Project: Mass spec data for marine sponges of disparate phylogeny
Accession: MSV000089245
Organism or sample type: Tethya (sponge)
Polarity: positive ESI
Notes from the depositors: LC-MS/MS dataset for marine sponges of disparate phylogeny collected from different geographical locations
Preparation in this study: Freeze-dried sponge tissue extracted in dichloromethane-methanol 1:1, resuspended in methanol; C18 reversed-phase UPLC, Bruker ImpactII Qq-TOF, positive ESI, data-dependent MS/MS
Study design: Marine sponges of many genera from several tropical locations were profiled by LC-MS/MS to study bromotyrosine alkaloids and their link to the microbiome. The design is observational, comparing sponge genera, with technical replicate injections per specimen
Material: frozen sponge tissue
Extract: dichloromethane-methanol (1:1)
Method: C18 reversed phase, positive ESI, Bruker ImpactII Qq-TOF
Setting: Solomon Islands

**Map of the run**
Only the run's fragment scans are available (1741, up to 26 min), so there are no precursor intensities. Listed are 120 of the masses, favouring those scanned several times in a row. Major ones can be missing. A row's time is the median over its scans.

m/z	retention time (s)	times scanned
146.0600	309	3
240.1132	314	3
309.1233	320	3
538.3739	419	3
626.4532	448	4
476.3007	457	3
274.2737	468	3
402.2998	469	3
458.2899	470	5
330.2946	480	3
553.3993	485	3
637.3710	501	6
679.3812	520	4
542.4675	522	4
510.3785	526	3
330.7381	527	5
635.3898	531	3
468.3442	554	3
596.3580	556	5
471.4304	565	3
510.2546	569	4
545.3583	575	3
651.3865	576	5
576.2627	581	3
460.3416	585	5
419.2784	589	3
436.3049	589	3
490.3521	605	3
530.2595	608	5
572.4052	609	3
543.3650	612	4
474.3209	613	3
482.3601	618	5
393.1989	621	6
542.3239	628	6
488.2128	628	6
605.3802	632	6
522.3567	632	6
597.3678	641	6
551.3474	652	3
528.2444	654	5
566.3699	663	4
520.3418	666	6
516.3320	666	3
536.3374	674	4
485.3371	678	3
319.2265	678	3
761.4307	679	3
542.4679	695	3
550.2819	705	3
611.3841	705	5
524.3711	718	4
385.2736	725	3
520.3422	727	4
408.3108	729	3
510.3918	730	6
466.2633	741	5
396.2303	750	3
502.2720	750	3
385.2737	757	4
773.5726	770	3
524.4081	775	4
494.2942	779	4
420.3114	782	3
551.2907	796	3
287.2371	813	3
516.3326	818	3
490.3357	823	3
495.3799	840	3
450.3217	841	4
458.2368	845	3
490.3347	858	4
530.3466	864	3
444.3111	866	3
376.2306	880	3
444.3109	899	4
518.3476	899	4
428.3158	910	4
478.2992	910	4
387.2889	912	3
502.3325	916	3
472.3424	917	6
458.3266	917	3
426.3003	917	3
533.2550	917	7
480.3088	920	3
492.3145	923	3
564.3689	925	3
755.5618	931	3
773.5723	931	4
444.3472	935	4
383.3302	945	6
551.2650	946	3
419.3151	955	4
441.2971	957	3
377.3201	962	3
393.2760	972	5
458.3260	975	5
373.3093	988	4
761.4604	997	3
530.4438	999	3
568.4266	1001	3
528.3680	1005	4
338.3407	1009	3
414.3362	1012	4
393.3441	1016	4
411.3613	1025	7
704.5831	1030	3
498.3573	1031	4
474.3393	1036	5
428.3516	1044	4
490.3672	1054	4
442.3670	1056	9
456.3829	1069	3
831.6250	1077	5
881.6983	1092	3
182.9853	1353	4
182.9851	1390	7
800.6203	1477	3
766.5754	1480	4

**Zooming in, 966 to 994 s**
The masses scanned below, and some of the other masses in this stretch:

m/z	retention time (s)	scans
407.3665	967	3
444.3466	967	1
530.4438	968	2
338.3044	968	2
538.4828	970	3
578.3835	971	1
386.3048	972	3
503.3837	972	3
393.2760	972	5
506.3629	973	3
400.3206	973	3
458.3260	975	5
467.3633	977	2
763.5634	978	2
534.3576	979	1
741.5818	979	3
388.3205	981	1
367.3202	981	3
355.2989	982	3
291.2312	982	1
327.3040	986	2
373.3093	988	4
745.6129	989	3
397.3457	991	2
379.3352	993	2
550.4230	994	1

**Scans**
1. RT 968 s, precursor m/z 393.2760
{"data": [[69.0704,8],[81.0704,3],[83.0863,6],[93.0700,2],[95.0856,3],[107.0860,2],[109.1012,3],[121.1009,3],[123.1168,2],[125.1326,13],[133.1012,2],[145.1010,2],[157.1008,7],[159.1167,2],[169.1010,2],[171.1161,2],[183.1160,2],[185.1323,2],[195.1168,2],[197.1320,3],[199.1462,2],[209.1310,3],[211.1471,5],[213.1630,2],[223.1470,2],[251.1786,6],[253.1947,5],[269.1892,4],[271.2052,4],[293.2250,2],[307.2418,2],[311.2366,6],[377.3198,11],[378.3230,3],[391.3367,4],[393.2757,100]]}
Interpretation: Composition C25H38NaO2+; not identified further. This ion alone may not settle the call.
Peak formulas, by exact mass:
- 393.2757 = C25H38NaO2+ (precursor)
- 271.2052 = C19H27O+
- 253.1947 = C19H25+
- 213.1630 = C16H21+
- 197.1320 = C15H17+
- 195.1168 = C15H15+
- 185.1323 = C14H17+
- 183.1160 = C14H15+
- 171.1161 = C13H15+
- 169.1010 = C13H13+
- 159.1167 = C12H15+
- 157.1008 = C12H13+
- 145.1010 = C11H13+
- 133.1012 = C10H13+
- 125.1326 = C9H17+
- 109.1012 = C8H13+
- 107.0860 = C8H11+
- 95.0856 = C7H11+
- 93.0700 = C7H9+
- 83.0863 = C6H11+
- 81.0704 = C6H9+
- 69.0704 = C5H9+

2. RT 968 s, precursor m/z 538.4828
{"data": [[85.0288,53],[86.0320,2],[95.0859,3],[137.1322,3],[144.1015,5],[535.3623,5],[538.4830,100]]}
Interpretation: Composition C33H64NO4+; not identified further.
Peak formulas, by exact mass:
- 538.4830 = C33H64NO4+ (precursor)
- 144.1015 = C7H14NO2+
- 95.0859 = C7H11+
- 85.0288 = C4H5O2+

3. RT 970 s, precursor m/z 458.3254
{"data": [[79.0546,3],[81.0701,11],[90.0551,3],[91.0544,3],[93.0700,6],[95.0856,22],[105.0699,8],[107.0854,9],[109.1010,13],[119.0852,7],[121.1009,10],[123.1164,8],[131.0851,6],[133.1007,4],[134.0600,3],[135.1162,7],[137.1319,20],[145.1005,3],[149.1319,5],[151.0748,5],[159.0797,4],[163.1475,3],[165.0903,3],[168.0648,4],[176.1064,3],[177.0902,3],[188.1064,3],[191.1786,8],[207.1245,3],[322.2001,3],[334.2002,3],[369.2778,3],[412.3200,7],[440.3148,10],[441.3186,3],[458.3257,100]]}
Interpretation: Composition C28H44NO4+; not identified further.
Peak formulas, by exact mass:
- 458.3257 = C28H44NO4+ (precursor)
- 440.3148 = C28H42NO3+ (H2O lost)
- 412.3200 = C27H42NO2+ (CH2O2 lost)
- 369.2778 = C25H37O2+ (C3H7NO2 lost)
- 334.2002 = C19H28NO4+
- 322.2001 = C18H28NO4+
- 191.1786 = C14H23+
- 188.1064 = C12H14NO+
- 177.0902 = C11H13O2+
- 176.1064 = C11H14NO+
- 168.0648 = C8H10NO3+
- 165.0903 = C10H13O2+
- 163.1475 = C12H19+
- 159.0797 = C11H11O+
- 151.0748 = C9H11O2+
- 149.1319 = C11H17+
- 145.1005 = C11H13+
- 134.0600 = C8H8NO+
- 133.1007 = C10H13+
- 131.0851 = C10H11+
- 119.0852 = C9H11+
- 109.1010 = C8H13+
- 107.0854 = C8H11+
- 105.0699 = C8H9+
- 95.0856 = C7H11+
- 93.0700 = C7H9+
- 91.0544 = C7H7+
- 90.0551 = C3H8NO2+
- 81.0701 = C6H9+
- 79.0546 = C6H7+

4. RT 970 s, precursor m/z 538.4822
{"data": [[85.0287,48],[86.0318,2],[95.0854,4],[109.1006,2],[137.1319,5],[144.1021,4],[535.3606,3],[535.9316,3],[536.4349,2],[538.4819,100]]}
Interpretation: Composition C33H64NO4+; not identified further.
Peak formulas, by exact mass:
- 538.4819 = C33H64NO4+ (precursor)
- 144.1021 = C7H14NO2+
- 109.1006 = C8H13+
- 95.0854 = C7H11+
- 85.0287 = C4H5O2+

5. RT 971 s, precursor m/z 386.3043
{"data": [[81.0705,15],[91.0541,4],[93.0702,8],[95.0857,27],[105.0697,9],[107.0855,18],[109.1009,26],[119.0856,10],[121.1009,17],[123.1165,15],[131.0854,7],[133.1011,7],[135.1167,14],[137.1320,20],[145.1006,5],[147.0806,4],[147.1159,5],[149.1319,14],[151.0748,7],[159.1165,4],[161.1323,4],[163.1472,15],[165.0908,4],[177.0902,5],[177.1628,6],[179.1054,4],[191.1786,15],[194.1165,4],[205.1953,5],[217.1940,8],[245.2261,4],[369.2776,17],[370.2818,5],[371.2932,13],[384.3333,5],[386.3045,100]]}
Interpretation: C25H40NO2+; most likely C25H39NO2 as [M+H]+. No structure assigned.
Peak formulas, by exact mass:
- 386.3045 = C25H40NO2+ (precursor)
- 369.2776 = C25H37O2+ (NH3 lost)
- 245.2261 = C18H29+
- 217.1940 = C16H25+
- 205.1953 = C15H25+
- 194.1165 = C11H16NO2+
- 191.1786 = C14H23+
- 179.1054 = C11H15O2+
- 177.1628 = C13H21+
- 177.0902 = C11H13O2+
- 165.0908 = C10H13O2+
- 163.1472 = C12H19+
- 161.1323 = C12H17+
- 159.1165 = C12H15+
- 151.0748 = C9H11O2+
- 149.1319 = C11H17+
- 147.1159 = C11H15+
- 147.0806 = C10H11O+
- 145.1006 = C11H13+
- 133.1011 = C10H13+
- 131.0854 = C10H11+
- 119.0856 = C9H11+
- 109.1009 = C8H13+
- 107.0855 = C8H11+
- 105.0697 = C8H9+
- 95.0857 = C7H11+
- 93.0702 = C7H9+
- 91.0541 = C7H7+
- 81.0705 = C6H9+

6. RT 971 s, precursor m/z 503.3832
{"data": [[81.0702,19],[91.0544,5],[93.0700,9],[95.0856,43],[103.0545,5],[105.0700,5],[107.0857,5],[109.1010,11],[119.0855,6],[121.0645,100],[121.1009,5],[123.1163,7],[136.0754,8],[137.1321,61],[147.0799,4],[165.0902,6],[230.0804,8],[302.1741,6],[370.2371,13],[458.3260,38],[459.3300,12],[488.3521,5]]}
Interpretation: Tentative formulas, best first: C30H51N2O4+ 0.39. Mass differences fit C2H7N to 458.3260. By mass alone: 119.0855 C9H11+, 109.1010 C8H13+, 107.0857 C8H11+, 105.0700 C8H9+, 95.0856 C7H11+, 93.0700 C7H9+, 81.0702 C6H9+.

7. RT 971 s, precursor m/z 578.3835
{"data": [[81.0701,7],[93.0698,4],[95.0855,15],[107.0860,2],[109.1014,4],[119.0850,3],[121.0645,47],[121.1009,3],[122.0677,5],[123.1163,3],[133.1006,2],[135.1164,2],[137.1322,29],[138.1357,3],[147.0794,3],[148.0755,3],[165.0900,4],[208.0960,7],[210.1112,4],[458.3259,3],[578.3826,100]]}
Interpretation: Tentative composition C31H57NNaO5S+. This ion alone may not settle the call.
Peak formulas, by exact mass:
- 578.3826 = C31H57NNaO5S+ (precursor)
- 208.0960 = C11H14NO3+
- 165.0900 = C10H13O2+
- 148.0755 = C9H10NO+
- 147.0794 = C10H11O+
- 133.1006 = C10H13+
- 121.0645 = C8H9O+
- 119.0850 = C9H11+
- 109.1014 = C8H13+
- 107.0860 = C8H11+
- 95.0855 = C7H11+
- 93.0698 = C7H9+
- 81.0701 = C6H9+

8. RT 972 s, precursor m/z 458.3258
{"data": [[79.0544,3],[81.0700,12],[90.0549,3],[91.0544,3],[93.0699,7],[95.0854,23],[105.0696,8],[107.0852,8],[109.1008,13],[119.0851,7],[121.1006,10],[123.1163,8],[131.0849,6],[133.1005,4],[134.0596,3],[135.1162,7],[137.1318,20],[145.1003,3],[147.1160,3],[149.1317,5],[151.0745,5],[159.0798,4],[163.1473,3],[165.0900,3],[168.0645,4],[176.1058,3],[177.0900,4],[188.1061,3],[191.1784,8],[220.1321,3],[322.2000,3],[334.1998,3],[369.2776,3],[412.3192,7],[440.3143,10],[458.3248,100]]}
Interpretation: Composition C28H44NO4+; not identified further.
Peak formulas, by exact mass:
- 458.3248 = C28H44NO4+ (precursor)
- 440.3143 = C28H42NO3+ (H2O lost)
- 412.3192 = C27H42NO2+ (CH2O2 lost)
- 369.2776 = C25H37O2+ (C3H7NO2 lost)
- 334.1998 = C19H28NO4+
- 322.2000 = C18H28NO4+
- 220.1321 = C13H18NO2+
- 191.1784 = C14H23+
- 188.1061 = C12H14NO+
- 177.0900 = C11H13O2+
- 176.1058 = C11H14NO+
- 168.0645 = C8H10NO3+
- 165.0900 = C10H13O2+
- 163.1473 = C12H19+
- 159.0798 = C11H11O+
- 151.0745 = C9H11O2+
- 149.1317 = C11H17+
- 147.1160 = C11H15+
- 145.1003 = C11H13+
- 134.0596 = C8H8NO+
- 133.1005 = C10H13+
- 131.0849 = C10H11+
- 119.0851 = C9H11+
- 109.1008 = C8H13+
- 107.0852 = C8H11+
- 105.0696 = C8H9+
- 95.0854 = C7H11+
- 93.0699 = C7H9+
- 91.0544 = C7H7+
- 90.0549 = C3H8NO2+
- 81.0700 = C6H9+
- 79.0544 = C6H7+

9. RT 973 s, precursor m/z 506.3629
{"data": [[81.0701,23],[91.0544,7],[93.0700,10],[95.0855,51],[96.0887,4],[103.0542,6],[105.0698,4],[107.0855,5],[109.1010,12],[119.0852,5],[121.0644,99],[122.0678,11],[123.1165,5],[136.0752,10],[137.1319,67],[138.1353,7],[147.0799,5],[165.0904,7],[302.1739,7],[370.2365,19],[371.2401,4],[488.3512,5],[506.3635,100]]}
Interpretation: C33H48NO3+; most likely C33H47NO3 as [M+H]+. No structure assigned.
Peak formulas, by exact mass:
- 506.3635 = C33H48NO3+ (precursor)
- 488.3512 = C33H46NO2+ (H2O lost)
- 370.2365 = C23H32NO3+
- 302.1739 = C18H24NO3+
- 165.0904 = C10H13O2+
- 147.0799 = C10H11O+
- 136.0752 = C8H10NO+
- 121.0644 = C8H9O+
- 119.0852 = C9H11+
- 109.1010 = C8H13+
- 107.0855 = C8H11+
- 105.0698 = C8H9+
- 103.0542 = C8H7+
- 95.0855 = C7H11+
- 93.0700 = C7H9+
- 91.0544 = C7H7+
- 81.0701 = C6H9+

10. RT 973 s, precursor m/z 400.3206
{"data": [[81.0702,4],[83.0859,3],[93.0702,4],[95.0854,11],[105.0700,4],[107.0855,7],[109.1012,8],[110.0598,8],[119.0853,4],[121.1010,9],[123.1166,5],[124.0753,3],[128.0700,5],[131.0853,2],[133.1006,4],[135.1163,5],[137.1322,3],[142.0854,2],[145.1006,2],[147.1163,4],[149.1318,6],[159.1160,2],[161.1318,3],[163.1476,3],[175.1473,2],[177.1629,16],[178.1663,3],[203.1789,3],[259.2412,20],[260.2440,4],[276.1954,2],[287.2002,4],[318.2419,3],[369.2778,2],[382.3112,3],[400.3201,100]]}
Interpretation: Composition C26H42NO2+; not identified further.
Peak formulas, by exact mass:
- 400.3201 = C26H42NO2+ (precursor)
- 382.3112 = C26H40NO+ (H2O lost)
- 369.2778 = C25H37O2+ (CH5N lost)
- 318.2419 = C20H32NO2+ (C6H10 lost)
- 287.2002 = C19H27O2+
- 276.1954 = C17H26NO2+
- 259.2412 = C19H31+
- 203.1789 = C15H23+
- 177.1629 = C13H21+
- 175.1473 = C13H19+
- 163.1476 = C12H19+
- 161.1318 = C12H17+
- 159.1160 = C12H15+
- 149.1318 = C11H17+
- 147.1163 = C11H15+
- 145.1006 = C11H13+
- 142.0854 = C7H12NO2+
- 133.1006 = C10H13+
- 131.0853 = C10H11+
- 128.0700 = C6H10NO2+
- 124.0753 = C7H10NO+
- 119.0853 = C9H11+
- 110.0598 = C6H8NO+
- 109.1012 = C8H13+
- 107.0855 = C8H11+
- 105.0700 = C8H9+
- 95.0854 = C7H11+
- 93.0702 = C7H9+
- 83.0859 = C6H11+
- 81.0702 = C6H9+

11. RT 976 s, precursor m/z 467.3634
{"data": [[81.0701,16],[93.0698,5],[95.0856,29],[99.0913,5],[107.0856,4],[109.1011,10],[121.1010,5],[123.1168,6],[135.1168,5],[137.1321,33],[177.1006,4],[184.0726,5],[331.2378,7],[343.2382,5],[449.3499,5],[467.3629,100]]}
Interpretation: Tentative composition C30H47N2O2+.
Peak formulas, by exact mass:
- 467.3629 = C30H47N2O2+ (precursor)
- 449.3499 = C30H45N2O+ (H2O lost)
- 343.2382 = C21H31N2O2+
- 331.2378 = C20H31N2O2+
- 177.1006 = C10H13N2O+
- 109.1011 = C8H13+
- 107.0856 = C8H11+
- 99.0913 = C5H11N2+
- 95.0856 = C7H11+
- 93.0698 = C7H9+
- 81.0701 = C6H9+

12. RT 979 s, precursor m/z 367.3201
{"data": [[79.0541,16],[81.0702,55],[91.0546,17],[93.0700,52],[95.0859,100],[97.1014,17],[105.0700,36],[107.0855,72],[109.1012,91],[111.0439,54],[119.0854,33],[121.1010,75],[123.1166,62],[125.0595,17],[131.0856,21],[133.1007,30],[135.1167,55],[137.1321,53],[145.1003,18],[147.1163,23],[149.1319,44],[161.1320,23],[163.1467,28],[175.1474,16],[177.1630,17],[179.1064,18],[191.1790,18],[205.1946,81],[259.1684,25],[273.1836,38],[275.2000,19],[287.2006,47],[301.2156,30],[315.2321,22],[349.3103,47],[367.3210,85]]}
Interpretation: Composition C23H43O3+; not identified further.
Peak formulas, by exact mass:
- 367.3210 = C23H43O3+ (precursor)
- 349.3103 = C23H41O2+ (H2O lost)
- 205.1946 = C15H25+
- 191.1790 = C14H23+
- 179.1064 = C11H15O2+
- 177.1630 = C13H21+
- 175.1474 = C13H19+
- 163.1467 = C12H19+
- 161.1320 = C12H17+
- 149.1319 = C11H17+
- 147.1163 = C11H15+
- 145.1003 = C11H13+
- 133.1007 = C10H13+
- 131.0856 = C10H11+
- 125.0595 = C7H9O2+
- 119.0854 = C9H11+
- 111.0439 = C6H7O2+
- 109.1012 = C8H13+
- 107.0855 = C8H11+
- 105.0700 = C8H9+
- 97.1014 = C7H13+
- 95.0859 = C7H11+
- 93.0700 = C7H9+
- 91.0546 = C7H7+
- 81.0702 = C6H9+
- 79.0541 = C6H7+

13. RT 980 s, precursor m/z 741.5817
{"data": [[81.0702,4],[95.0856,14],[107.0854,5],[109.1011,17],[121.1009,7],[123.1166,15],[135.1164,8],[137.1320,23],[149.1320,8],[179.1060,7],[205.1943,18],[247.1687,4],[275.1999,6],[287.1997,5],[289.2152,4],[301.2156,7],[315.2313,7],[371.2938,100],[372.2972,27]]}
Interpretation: Tentative composition C50H77O4+.
Peak formulas, by exact mass:
- 371.2938 = C25H39O2+
- 315.2313 = C21H31O2+
- 301.2156 = C20H29O2+
- 289.2152 = C19H29O2+
- 287.1997 = C19H27O2+
- 275.1999 = C18H27O2+
- 247.1687 = C16H23O2+
- 205.1943 = C15H25+
- 179.1060 = C11H15O2+
- 149.1320 = C11H17+
- 109.1011 = C8H13+
- 107.0854 = C8H11+
- 95.0856 = C7H11+
- 81.0702 = C6H9+

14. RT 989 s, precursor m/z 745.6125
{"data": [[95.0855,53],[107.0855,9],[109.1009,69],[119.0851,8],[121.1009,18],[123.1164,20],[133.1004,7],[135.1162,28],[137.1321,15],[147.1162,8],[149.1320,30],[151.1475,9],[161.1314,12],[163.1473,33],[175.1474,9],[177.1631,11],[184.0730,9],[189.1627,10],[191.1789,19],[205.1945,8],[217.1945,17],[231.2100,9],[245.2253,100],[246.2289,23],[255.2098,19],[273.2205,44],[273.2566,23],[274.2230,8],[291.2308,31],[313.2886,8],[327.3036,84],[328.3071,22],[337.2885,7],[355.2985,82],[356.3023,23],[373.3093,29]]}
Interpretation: Tentative composition C50H81O4+.
Peak formulas, by exact mass:
- 373.3093 = C25H41O2+
- 355.2985 = C25H39O+
- 337.2885 = C25H37+
- 327.3036 = C24H39+
- 313.2886 = C23H37+
- 291.2308 = C19H31O2+
- 273.2566 = C20H33+
- 273.2205 = C19H29O+
- 255.2098 = C19H27+
- 245.2253 = C18H29+
- 231.2100 = C17H27+
- 217.1945 = C16H25+
- 205.1945 = C15H25+
- 191.1789 = C14H23+
- 189.1627 = C14H21+
- 177.1631 = C13H21+
- 175.1474 = C13H19+
- 163.1473 = C12H19+
- 161.1314 = C12H17+
- 151.1475 = C11H19+
- 149.1320 = C11H17+
- 147.1162 = C11H15+
- 133.1004 = C10H13+
- 119.0851 = C9H11+
- 109.1009 = C8H13+
- 107.0855 = C8H11+
- 95.0855 = C7H11+

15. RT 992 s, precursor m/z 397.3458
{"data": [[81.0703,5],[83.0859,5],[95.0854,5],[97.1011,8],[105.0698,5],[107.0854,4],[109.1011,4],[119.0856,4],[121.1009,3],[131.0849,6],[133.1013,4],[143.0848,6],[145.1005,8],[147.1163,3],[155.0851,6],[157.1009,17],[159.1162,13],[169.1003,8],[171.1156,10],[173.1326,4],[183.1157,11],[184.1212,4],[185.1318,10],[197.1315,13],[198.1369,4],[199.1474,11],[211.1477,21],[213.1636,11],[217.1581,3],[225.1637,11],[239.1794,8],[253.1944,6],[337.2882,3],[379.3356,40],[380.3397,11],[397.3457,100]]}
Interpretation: Composition C28H45O+; not identified further. Class: Steroids and steroid derivatives.
Peak formulas, by exact mass:
- 397.3457 = C28H45O+ (precursor)
- 379.3356 = C28H43+ (H2O lost)
- 337.2882 = C25H37+ (C3H8O lost)
- 253.1944 = C19H25+
- 239.1794 = C18H23+
- 225.1637 = C17H21+
- 217.1581 = C15H21O+
- 213.1636 = C16H21+
- 211.1477 = C16H19+
- 199.1474 = C15H19+
- 197.1315 = C15H17+
- 185.1318 = C14H17+
- 183.1157 = C14H15+
- 173.1326 = C13H17+
- 171.1156 = C13H15+
- 169.1003 = C13H13+
- 159.1162 = C12H15+
- 157.1009 = C12H13+
- 155.0851 = C12H11+
- 147.1163 = C11H15+
- 145.1005 = C11H13+
- 143.0848 = C11H11+
- 133.1013 = C10H13+
- 131.0849 = C10H11+
- 119.0856 = C9H11+
- 109.1011 = C8H13+
- 107.0854 = C8H11+
- 105.0698 = C8H9+
- 97.1011 = C7H13+
- 95.0854 = C7H11+
- 83.0859 = C6H11+
- 81.0703 = C6H9+

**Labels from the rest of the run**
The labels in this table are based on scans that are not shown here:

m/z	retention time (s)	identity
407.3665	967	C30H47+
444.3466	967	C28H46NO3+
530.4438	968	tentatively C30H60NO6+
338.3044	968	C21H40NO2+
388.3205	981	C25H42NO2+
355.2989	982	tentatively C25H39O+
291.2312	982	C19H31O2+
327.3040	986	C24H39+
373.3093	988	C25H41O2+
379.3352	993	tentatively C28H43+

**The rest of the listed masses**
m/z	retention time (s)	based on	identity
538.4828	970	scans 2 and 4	C33H64NO4+
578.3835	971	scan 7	tentatively C31H57NNaO5S+
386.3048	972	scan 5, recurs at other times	probably C25H39NO2 [M+H]+ (perhaps background, or a peak's tail)
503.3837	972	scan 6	no label
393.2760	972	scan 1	probably C25H38NaO2+
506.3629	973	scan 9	probably C33H47NO3 [M+H]+
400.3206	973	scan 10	C26H42NO2+
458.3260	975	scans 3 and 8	C28H44NO4+
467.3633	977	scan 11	tentatively C30H47N2O2+
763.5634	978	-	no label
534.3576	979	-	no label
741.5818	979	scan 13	tentatively C50H77O4+
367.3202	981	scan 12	C23H43O3+
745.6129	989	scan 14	tentatively C50H81O4+
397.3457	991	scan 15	C28H45O+
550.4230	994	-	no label